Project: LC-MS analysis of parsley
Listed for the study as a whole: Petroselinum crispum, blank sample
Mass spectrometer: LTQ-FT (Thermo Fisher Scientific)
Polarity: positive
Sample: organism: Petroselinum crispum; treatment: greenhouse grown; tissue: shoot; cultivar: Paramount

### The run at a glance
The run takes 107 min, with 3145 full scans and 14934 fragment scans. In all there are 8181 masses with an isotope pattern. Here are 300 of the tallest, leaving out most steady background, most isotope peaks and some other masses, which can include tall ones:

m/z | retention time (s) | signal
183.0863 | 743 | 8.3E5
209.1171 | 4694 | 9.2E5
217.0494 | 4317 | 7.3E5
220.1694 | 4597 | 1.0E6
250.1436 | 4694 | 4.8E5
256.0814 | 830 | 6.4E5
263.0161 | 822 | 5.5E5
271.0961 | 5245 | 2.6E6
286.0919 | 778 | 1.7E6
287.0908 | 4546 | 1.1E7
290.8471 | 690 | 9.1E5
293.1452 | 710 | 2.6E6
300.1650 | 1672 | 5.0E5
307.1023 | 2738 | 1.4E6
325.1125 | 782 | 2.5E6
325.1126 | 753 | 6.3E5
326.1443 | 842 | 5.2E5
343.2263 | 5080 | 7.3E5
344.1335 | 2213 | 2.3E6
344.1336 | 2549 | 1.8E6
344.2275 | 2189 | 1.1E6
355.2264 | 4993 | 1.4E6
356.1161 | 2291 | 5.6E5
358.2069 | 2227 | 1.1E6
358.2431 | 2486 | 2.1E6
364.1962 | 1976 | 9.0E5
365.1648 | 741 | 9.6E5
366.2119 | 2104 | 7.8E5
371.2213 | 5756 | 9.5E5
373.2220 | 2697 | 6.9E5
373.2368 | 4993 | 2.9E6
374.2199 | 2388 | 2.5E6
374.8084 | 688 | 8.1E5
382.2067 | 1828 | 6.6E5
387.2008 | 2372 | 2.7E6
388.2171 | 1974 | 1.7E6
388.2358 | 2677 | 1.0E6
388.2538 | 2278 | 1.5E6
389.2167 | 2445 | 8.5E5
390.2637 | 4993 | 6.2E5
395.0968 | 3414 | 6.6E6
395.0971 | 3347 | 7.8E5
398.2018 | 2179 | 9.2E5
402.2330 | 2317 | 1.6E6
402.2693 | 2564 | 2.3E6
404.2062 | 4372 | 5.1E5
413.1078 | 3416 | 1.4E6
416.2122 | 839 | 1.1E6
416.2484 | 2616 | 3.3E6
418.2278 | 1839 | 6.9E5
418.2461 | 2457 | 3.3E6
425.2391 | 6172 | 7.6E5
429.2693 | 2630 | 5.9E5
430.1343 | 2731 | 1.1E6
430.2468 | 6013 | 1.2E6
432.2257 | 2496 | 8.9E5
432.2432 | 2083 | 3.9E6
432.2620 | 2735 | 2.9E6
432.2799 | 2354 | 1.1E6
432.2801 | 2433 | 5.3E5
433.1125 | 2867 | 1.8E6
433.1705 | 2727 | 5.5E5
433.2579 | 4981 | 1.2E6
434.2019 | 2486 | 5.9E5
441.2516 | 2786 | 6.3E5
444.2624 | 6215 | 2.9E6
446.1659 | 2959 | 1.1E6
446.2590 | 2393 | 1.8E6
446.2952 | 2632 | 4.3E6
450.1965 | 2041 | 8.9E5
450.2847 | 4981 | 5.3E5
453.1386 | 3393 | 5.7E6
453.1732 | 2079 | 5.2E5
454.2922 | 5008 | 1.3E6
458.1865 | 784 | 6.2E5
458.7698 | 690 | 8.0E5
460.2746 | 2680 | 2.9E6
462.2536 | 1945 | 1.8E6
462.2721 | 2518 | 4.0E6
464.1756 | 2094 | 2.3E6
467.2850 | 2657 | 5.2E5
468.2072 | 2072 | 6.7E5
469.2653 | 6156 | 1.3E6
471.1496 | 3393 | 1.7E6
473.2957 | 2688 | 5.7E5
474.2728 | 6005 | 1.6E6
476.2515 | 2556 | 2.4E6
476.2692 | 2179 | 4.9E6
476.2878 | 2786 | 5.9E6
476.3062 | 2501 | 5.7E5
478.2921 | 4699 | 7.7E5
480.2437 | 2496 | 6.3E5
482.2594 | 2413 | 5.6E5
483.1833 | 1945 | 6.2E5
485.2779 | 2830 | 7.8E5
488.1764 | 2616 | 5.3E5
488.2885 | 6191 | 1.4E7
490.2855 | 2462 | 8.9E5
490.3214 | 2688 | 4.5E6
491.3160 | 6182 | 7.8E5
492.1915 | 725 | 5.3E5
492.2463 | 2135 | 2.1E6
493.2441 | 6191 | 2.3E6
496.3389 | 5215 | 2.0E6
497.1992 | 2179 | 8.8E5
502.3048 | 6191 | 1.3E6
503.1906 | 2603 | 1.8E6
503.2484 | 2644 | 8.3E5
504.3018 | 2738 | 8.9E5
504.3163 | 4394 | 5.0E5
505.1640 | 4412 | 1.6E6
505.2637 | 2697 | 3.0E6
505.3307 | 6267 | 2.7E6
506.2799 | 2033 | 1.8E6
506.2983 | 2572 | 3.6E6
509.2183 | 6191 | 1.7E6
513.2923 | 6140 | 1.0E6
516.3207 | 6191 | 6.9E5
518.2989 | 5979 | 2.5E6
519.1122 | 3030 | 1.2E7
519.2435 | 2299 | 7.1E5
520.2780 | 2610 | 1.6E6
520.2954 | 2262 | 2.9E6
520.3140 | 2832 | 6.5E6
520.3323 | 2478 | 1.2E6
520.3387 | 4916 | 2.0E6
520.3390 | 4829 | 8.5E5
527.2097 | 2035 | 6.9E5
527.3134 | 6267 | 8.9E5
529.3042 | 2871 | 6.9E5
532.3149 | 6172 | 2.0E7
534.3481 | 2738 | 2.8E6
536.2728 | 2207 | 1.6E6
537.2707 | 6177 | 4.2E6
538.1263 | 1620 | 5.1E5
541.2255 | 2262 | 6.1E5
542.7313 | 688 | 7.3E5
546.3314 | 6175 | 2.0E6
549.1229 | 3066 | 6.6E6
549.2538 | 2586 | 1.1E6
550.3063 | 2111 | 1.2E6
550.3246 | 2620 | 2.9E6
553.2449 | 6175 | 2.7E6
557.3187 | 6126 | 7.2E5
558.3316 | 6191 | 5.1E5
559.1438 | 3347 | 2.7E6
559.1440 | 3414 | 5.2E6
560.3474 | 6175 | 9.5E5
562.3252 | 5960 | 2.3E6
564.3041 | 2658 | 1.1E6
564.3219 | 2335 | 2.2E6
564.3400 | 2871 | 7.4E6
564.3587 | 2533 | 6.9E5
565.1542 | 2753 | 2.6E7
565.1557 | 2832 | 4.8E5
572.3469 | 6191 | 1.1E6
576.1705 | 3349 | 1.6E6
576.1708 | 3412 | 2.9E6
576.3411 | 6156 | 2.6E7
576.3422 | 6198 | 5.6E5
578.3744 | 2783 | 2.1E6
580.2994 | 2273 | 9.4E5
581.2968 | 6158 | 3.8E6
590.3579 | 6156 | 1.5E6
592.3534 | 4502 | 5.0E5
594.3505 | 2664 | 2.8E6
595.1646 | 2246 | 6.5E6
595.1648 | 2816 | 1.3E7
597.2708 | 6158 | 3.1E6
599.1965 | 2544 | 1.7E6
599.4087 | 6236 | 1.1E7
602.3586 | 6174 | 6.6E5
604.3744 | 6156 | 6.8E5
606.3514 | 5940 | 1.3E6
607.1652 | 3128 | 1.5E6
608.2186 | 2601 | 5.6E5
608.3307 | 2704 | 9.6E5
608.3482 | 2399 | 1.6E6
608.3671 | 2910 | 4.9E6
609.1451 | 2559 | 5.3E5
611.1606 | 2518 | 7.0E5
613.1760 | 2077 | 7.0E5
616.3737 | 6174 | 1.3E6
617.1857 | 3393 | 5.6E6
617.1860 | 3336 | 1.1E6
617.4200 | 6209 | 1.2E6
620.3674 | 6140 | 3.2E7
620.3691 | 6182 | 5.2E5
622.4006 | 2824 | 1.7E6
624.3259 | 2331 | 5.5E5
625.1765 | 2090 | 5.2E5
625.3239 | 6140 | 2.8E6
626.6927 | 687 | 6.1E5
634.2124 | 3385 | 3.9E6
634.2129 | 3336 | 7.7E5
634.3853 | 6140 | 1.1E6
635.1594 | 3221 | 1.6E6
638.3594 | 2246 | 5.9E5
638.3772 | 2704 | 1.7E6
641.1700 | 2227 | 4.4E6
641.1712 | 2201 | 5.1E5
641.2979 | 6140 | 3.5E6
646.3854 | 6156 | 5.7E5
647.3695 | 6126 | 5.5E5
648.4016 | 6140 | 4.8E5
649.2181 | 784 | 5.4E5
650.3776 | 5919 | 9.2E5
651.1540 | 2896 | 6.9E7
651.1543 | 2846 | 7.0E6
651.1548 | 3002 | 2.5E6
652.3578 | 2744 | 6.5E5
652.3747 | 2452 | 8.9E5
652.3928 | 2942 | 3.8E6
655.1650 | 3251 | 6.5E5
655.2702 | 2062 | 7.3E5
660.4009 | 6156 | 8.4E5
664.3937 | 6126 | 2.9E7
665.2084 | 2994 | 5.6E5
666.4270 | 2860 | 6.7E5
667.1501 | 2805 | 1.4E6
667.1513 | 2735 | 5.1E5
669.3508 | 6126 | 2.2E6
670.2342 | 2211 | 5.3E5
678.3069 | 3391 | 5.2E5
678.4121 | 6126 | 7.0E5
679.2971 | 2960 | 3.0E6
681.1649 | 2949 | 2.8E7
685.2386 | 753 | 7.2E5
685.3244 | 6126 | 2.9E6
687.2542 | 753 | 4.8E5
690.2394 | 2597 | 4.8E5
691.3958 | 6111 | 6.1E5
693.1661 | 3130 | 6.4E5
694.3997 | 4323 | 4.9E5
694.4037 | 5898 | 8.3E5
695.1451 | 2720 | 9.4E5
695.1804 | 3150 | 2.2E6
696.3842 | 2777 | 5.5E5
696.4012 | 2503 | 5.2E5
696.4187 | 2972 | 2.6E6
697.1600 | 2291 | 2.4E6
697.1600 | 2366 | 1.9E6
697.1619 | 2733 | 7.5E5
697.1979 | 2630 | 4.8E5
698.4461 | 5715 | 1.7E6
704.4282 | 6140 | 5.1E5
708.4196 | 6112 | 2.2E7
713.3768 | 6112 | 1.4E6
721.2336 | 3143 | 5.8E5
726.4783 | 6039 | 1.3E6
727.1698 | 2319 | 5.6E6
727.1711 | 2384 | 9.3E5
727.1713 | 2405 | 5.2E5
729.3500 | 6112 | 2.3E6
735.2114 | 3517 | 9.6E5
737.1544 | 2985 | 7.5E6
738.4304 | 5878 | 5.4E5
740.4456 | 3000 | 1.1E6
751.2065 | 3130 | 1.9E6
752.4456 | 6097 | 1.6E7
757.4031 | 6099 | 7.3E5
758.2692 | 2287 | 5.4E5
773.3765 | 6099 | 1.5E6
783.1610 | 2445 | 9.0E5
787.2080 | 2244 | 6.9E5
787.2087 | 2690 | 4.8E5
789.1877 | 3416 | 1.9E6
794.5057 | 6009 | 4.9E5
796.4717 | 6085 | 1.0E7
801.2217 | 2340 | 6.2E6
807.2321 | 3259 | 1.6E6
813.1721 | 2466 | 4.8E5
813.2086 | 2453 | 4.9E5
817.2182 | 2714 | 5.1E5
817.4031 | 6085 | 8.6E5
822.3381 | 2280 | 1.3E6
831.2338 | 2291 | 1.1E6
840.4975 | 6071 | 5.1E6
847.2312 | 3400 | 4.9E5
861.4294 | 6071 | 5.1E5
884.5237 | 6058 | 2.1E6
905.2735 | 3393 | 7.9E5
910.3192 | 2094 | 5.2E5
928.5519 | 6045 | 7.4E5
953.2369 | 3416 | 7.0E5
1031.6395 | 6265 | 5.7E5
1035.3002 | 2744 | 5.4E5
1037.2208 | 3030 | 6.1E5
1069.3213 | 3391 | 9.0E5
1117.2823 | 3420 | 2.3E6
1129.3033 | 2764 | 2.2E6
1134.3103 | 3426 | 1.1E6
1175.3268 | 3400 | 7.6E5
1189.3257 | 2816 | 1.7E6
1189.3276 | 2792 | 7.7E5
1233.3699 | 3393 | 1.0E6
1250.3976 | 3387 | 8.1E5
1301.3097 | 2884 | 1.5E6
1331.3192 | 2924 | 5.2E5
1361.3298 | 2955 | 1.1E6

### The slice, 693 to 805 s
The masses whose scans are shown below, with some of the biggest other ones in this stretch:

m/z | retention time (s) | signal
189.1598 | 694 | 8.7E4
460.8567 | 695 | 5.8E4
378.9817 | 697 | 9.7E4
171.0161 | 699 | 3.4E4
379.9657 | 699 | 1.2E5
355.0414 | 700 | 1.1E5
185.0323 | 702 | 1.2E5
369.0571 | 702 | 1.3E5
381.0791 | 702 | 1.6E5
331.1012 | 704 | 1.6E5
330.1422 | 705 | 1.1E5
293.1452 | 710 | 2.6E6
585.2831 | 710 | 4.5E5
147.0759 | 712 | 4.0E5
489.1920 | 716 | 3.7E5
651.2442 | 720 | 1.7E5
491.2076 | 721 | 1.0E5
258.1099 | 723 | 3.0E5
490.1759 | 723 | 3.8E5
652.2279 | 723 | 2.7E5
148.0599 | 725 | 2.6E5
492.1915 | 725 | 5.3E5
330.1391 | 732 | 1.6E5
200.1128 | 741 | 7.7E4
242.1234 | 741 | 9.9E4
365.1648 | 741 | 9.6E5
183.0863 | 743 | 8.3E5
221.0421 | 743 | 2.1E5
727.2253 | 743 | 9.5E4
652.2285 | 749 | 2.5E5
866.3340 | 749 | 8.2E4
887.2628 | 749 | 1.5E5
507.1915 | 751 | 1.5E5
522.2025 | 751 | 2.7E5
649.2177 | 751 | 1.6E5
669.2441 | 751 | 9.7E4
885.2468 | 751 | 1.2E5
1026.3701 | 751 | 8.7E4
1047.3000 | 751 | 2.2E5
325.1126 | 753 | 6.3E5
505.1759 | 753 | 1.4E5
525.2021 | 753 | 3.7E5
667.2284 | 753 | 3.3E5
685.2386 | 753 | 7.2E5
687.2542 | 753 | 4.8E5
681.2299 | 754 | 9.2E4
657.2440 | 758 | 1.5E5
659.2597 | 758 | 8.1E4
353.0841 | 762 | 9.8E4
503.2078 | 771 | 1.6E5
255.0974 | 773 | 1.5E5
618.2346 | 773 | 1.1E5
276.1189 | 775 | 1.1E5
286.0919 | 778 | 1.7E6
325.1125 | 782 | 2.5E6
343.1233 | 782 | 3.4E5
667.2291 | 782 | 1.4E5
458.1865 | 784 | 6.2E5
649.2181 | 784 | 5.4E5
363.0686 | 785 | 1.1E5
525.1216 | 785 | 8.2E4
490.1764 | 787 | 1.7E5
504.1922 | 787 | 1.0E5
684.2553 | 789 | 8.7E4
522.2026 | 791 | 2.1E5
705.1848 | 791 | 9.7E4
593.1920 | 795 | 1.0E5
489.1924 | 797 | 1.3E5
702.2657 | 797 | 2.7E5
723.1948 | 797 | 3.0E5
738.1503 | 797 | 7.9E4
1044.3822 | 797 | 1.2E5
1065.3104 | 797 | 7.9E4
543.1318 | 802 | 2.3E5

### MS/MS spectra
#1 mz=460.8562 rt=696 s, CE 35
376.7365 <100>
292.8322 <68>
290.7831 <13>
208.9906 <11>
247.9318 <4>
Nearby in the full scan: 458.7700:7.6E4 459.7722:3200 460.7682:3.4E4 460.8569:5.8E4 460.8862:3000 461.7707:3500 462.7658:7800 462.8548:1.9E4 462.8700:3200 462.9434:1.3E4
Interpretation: Likely inorganic or metal-containing ion.

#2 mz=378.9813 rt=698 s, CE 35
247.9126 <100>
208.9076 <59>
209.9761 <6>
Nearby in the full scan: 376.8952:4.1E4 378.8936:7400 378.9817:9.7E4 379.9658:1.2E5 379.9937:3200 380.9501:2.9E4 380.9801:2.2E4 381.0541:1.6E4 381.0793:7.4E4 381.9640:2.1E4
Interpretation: Likely inorganic or metal-containing ion.

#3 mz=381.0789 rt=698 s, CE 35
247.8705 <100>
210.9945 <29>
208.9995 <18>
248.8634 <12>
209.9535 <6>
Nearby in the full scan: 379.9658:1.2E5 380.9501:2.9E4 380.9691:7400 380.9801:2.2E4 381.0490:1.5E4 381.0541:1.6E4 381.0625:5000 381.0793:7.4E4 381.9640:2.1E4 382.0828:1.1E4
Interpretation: Likely inorganic or metal-containing ion. The spectrum may be mixed.

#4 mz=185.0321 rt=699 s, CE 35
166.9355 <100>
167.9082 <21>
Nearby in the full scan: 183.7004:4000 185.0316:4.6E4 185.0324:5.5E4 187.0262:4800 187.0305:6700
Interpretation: Likely inorganic or metal-containing ion. The spectrum may be mixed.

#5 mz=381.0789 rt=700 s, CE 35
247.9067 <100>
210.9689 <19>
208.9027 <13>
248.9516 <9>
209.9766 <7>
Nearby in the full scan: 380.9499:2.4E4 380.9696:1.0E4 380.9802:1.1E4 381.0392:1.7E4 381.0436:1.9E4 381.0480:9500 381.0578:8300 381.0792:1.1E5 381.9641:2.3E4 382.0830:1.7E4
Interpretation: Likely inorganic or metal-containing ion. The spectrum may be mixed.

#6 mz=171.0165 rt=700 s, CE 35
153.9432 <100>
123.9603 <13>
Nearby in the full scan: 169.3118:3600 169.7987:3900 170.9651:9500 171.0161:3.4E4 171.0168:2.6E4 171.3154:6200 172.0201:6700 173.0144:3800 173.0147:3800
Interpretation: Likely inorganic or metal-containing ion. The spectrum may be mixed.

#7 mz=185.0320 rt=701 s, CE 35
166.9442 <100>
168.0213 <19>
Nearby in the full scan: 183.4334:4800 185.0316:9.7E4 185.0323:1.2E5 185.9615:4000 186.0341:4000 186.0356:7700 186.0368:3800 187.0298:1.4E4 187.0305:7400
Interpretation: Likely inorganic or metal-containing ion. A better scan would help confirm this.

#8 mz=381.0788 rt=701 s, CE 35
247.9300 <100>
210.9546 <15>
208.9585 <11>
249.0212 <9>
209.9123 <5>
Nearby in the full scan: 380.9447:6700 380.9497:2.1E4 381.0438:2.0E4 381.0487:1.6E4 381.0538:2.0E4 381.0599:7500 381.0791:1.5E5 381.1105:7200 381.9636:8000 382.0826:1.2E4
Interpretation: Likely inorganic or metal-containing ion.

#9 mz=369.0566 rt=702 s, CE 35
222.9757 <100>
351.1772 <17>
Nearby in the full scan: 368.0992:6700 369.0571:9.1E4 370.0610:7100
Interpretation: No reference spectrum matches. Ranked ion formulas (unconfirmed): C15H17N2O5S2+ 0.21.

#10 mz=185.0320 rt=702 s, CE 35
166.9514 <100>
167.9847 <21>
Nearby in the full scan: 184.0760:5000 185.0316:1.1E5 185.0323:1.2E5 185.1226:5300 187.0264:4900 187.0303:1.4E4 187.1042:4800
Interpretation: Likely inorganic or metal-containing ion. A better scan would help confirm this. The spectrum may be mixed.

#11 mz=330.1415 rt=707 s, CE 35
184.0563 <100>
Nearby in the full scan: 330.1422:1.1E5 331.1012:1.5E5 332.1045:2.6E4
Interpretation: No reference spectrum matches. Ranked ion formulas (unconfirmed): C20H22ClFN+ 0.27.

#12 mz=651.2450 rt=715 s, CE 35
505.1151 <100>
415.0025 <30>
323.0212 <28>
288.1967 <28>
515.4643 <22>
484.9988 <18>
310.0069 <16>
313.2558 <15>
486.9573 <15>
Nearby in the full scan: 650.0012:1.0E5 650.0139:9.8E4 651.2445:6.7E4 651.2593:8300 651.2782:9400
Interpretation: [M+NH4]+ of C23H39NO19; a weak lead is Glycan 3'-Sialyllactose, CC(=O)NC1C(O)CC(OC2C(O)C(CO)OC(OC3C(CO)OC(O)C(O)C3O)C2O)(C(=O)O)OC1C(O)C(O)CO or something close to it.

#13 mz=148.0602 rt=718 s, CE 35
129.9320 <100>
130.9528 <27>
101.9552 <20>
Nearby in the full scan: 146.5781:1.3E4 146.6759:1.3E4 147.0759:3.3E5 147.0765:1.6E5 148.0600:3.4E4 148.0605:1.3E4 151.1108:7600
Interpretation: The ion is C5H10NO4+. Much of the strong signal is not assigned to this ion.

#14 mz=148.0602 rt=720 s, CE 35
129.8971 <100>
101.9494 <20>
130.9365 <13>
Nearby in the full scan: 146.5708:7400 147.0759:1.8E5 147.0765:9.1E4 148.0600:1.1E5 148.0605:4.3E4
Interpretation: Tentative composition C5H10NO4+. Much of the strong signal is not assigned to this ion.

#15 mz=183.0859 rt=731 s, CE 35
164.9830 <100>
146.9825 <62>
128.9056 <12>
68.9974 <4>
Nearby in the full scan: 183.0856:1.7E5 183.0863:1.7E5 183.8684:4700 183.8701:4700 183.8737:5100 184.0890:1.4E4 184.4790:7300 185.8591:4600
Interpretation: The ion is C6H15O6+. A better scan would help confirm this. Much of the strong signal is not assigned to this ion. The spectrum may be mixed.

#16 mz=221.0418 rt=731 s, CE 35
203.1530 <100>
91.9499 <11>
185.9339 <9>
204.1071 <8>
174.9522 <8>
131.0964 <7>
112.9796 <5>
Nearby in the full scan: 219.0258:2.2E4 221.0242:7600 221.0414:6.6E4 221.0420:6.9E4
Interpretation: The ion is C6H14KO6+. This ion alone may not settle the call. Much of the strong signal is not assigned to this ion. The spectrum may be mixed.

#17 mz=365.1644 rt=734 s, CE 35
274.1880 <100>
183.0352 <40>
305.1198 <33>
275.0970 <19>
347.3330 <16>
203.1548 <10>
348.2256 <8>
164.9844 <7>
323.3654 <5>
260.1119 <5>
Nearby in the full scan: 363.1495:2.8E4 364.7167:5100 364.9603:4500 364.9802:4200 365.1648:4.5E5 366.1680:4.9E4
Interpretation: Tentative composition C12H29O12+. This ion alone may not settle the call. Much of the strong signal is not assigned to this ion.

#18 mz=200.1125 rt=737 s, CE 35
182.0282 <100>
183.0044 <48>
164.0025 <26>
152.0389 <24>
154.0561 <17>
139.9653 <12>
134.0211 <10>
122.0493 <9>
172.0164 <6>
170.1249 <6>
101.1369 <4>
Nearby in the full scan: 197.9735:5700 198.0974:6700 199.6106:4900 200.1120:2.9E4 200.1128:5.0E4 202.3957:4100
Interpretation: Appears at about the same time as scan 16, and the two masses fit one molecule, C6H14O6, as [M+K]+ there and [M+NH4]+ here. That would make the ion C6H18NO6+.

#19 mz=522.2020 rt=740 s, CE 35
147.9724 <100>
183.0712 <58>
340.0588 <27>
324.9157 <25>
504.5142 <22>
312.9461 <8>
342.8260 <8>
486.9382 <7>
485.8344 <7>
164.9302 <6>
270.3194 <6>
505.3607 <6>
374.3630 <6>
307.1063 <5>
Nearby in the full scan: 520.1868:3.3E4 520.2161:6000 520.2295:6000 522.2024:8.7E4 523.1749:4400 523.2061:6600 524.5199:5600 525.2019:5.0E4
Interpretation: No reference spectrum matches. Ranked ion formulas (unconfirmed): C29H30F2N3O2S+ 0.21.

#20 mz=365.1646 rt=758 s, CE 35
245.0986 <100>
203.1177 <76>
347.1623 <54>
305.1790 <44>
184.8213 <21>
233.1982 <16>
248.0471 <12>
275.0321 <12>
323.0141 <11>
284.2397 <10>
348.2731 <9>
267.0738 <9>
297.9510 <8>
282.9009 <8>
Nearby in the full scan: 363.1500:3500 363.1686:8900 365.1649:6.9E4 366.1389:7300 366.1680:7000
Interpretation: Tentative composition C12H29O12+. This ion alone may not settle the call. Much of the strong signal is not assigned to this ion.

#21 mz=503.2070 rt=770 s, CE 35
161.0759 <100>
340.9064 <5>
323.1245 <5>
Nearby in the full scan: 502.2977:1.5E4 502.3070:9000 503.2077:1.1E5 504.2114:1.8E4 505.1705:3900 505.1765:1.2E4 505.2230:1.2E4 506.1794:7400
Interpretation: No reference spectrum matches. Formula: undetermined.

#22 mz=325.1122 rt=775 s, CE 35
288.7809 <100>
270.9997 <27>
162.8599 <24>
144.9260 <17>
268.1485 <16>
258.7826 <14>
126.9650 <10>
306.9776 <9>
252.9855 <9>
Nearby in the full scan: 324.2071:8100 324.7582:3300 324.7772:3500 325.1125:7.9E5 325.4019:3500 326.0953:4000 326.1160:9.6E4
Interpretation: Tentative composition C12H21O10+. This ion alone may not settle the call. Much of the strong signal is not assigned to this ion.

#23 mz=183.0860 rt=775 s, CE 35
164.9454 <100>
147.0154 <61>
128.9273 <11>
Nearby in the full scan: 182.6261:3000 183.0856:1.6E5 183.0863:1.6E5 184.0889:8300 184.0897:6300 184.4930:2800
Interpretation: This mass peaks at the same time as that of scan 16, and the two masses fit one molecule, C6H14O6, as [M+K]+ there and [M+H]+ here. The ion is then C6H15O6+.

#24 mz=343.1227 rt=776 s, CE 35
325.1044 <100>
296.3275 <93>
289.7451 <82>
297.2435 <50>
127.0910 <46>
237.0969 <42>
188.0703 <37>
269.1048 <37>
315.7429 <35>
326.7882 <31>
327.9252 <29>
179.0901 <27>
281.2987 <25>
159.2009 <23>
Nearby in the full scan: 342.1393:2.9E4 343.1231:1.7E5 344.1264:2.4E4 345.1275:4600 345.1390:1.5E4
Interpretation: Tentative composition C12H23O11+. A better scan would help confirm this. Much of the strong signal is not assigned to this ion.

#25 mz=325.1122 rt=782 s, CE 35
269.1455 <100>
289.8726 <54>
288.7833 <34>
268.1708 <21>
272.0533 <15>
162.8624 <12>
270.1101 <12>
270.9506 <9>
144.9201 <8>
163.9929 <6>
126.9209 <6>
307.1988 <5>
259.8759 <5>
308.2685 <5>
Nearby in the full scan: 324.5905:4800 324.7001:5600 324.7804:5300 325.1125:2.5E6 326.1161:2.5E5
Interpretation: Tentative composition C12H21O10+. This ion alone may not settle the call. Much of the strong signal is not assigned to this ion.

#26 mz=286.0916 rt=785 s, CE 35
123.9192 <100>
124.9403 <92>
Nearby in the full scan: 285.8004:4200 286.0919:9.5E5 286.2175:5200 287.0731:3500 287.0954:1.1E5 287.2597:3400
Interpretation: The ion is C12H16NO7+. A better scan would help confirm this. Much of the strong signal is not assigned to this ion.

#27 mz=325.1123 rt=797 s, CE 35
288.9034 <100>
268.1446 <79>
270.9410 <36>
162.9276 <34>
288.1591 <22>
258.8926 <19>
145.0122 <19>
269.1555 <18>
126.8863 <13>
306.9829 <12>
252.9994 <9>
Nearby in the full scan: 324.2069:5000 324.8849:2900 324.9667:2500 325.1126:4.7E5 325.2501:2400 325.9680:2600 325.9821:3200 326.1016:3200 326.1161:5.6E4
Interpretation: Tentative composition C12H21O10+. This ion alone may not settle the call. Much of the strong signal is not assigned to this ion.

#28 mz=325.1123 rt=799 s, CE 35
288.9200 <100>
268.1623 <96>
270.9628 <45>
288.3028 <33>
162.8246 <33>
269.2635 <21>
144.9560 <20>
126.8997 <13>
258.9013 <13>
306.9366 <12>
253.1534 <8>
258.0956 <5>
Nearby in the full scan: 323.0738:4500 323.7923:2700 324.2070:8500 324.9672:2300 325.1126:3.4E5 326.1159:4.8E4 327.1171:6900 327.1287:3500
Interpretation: The ion is C12H21O10+. This ion alone may not settle the call. Much of the strong signal is not assigned to this ion.

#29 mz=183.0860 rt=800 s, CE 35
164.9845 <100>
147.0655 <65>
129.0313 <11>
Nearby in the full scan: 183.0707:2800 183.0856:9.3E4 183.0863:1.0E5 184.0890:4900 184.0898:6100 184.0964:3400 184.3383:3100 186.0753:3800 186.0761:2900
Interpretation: This mass peaks at the same time as that of scan 16, and together they fit one molecule, C6H14O6, as [M+K]+ there and [M+H]+ here. So this ion is probably C6H15O6+.

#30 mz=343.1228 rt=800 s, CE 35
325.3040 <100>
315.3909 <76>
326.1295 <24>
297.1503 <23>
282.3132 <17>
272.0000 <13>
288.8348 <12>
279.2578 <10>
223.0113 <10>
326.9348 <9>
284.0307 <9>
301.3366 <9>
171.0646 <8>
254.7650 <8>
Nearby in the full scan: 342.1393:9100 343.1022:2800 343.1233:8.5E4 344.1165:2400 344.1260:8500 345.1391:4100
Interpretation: The ion is C12H23O11+. A better scan would help confirm this. Much of the strong signal is not assigned to this ion.

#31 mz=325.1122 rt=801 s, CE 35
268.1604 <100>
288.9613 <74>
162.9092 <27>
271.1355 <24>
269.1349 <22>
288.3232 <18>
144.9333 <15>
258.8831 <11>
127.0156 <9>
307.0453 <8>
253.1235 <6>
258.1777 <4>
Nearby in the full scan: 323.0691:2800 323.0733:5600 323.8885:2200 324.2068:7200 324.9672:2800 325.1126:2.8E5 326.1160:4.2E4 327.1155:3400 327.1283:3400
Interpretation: Tentative composition C12H21O10+. This ion alone may not settle the call. Much of the strong signal is not assigned to this ion.

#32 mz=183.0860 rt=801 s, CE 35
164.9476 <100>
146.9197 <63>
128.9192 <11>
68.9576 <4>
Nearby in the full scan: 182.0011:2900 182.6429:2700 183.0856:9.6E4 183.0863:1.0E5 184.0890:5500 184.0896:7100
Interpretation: This mass peaks at the same time as that of scan 16, and the two masses fit one molecule, C6H14O6, as [M+K]+ there and [M+H]+ here. That would make the ion C6H15O6+.

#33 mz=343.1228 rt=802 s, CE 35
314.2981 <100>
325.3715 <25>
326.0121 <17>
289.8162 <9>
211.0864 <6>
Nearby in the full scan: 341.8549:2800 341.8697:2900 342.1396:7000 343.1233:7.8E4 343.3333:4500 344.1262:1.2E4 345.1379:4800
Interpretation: Tentative composition C12H23O11+. A better scan would help confirm this. Much of the strong signal is not assigned to this ion.

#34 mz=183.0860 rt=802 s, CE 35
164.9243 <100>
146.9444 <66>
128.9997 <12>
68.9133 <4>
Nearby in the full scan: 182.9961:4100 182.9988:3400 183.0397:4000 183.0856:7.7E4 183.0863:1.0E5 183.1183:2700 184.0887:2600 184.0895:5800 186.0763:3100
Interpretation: This mass peaks at the same time as that of scan 16, and together they fit one molecule, C6H14O6, as [M+K]+ there and [M+H]+ here. So this ion is probably C6H15O6+.

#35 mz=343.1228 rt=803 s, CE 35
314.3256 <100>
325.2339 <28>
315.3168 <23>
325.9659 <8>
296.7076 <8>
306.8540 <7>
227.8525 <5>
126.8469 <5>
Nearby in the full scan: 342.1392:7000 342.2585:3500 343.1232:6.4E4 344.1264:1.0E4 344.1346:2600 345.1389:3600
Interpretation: The ion is C12H23O11+. A better scan would help confirm this. Much of the strong signal is not assigned to this ion.

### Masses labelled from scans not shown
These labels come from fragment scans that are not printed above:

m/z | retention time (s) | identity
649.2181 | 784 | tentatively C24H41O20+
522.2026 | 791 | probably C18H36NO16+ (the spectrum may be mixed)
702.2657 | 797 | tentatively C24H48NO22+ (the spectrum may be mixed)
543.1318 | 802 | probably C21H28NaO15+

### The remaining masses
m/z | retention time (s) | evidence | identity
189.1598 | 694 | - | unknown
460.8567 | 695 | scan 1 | probably an inorganic or metal-containing ion
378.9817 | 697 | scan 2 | probably an inorganic or metal-containing ion
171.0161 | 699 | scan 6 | probably an inorganic or metal-containing ion
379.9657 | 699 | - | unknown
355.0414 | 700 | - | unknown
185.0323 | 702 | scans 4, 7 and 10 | probably an inorganic or metal-containing ion
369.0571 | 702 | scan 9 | unknown
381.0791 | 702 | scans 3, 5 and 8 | probably an inorganic or metal-containing ion
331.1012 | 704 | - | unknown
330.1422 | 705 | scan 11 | unknown
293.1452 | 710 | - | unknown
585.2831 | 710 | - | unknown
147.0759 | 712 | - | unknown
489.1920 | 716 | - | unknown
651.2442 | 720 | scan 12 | tentatively Glycan 3'-Sialyllactose or an isomer, C23H39NO19 [M+NH4]+
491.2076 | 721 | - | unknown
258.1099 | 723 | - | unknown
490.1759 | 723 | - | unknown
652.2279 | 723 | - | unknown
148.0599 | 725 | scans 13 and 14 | probably C5H10NO4+ (the spectrum may be mixed)
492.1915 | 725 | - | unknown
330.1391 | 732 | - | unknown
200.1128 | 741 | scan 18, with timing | probably [M+NH4]+ of the molecule that gives 221.0421 (C6H14O6)
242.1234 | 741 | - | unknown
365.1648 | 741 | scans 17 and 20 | tentatively C12H29O12+ (the spectrum may be mixed)
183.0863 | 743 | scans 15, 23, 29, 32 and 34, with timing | probably [M+H]+ of the molecule that gives 221.0421 (C6H14O6)
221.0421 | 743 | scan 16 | probably C6H14KO6+ (the spectrum may be mixed), which with 183.0863 and 200.1128 fits [M+K]+ of C6H14O6
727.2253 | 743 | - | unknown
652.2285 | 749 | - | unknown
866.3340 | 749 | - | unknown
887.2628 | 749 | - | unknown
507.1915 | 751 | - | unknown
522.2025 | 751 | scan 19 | unknown
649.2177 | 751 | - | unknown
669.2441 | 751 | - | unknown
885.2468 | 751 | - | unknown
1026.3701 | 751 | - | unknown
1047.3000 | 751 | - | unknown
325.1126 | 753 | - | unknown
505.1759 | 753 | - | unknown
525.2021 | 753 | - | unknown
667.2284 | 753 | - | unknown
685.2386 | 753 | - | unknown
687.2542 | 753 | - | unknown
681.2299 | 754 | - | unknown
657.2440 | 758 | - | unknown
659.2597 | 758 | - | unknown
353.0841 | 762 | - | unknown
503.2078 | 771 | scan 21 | unknown
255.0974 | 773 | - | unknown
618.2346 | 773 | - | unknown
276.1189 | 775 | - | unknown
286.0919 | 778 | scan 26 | probably C12H16NO7+ (the spectrum may be mixed)
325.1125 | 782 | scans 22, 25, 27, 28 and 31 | tentatively C12H21O10+ (the spectrum may be mixed)
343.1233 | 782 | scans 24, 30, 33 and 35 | tentatively C12H23O11+ (the spectrum may be mixed)
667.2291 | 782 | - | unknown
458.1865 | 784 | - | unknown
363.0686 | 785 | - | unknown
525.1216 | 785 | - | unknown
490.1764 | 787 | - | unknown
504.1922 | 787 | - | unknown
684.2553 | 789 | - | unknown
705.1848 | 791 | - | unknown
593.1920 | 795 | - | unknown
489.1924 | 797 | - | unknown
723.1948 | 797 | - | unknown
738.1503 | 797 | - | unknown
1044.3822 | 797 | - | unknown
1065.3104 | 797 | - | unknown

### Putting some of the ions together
- At 743 s, 3 masses probably come from one molecule, C6H14O6: 221.0421 [M+K]+, 183.0863 [M+H]+ and 200.1128 [M+NH4]+.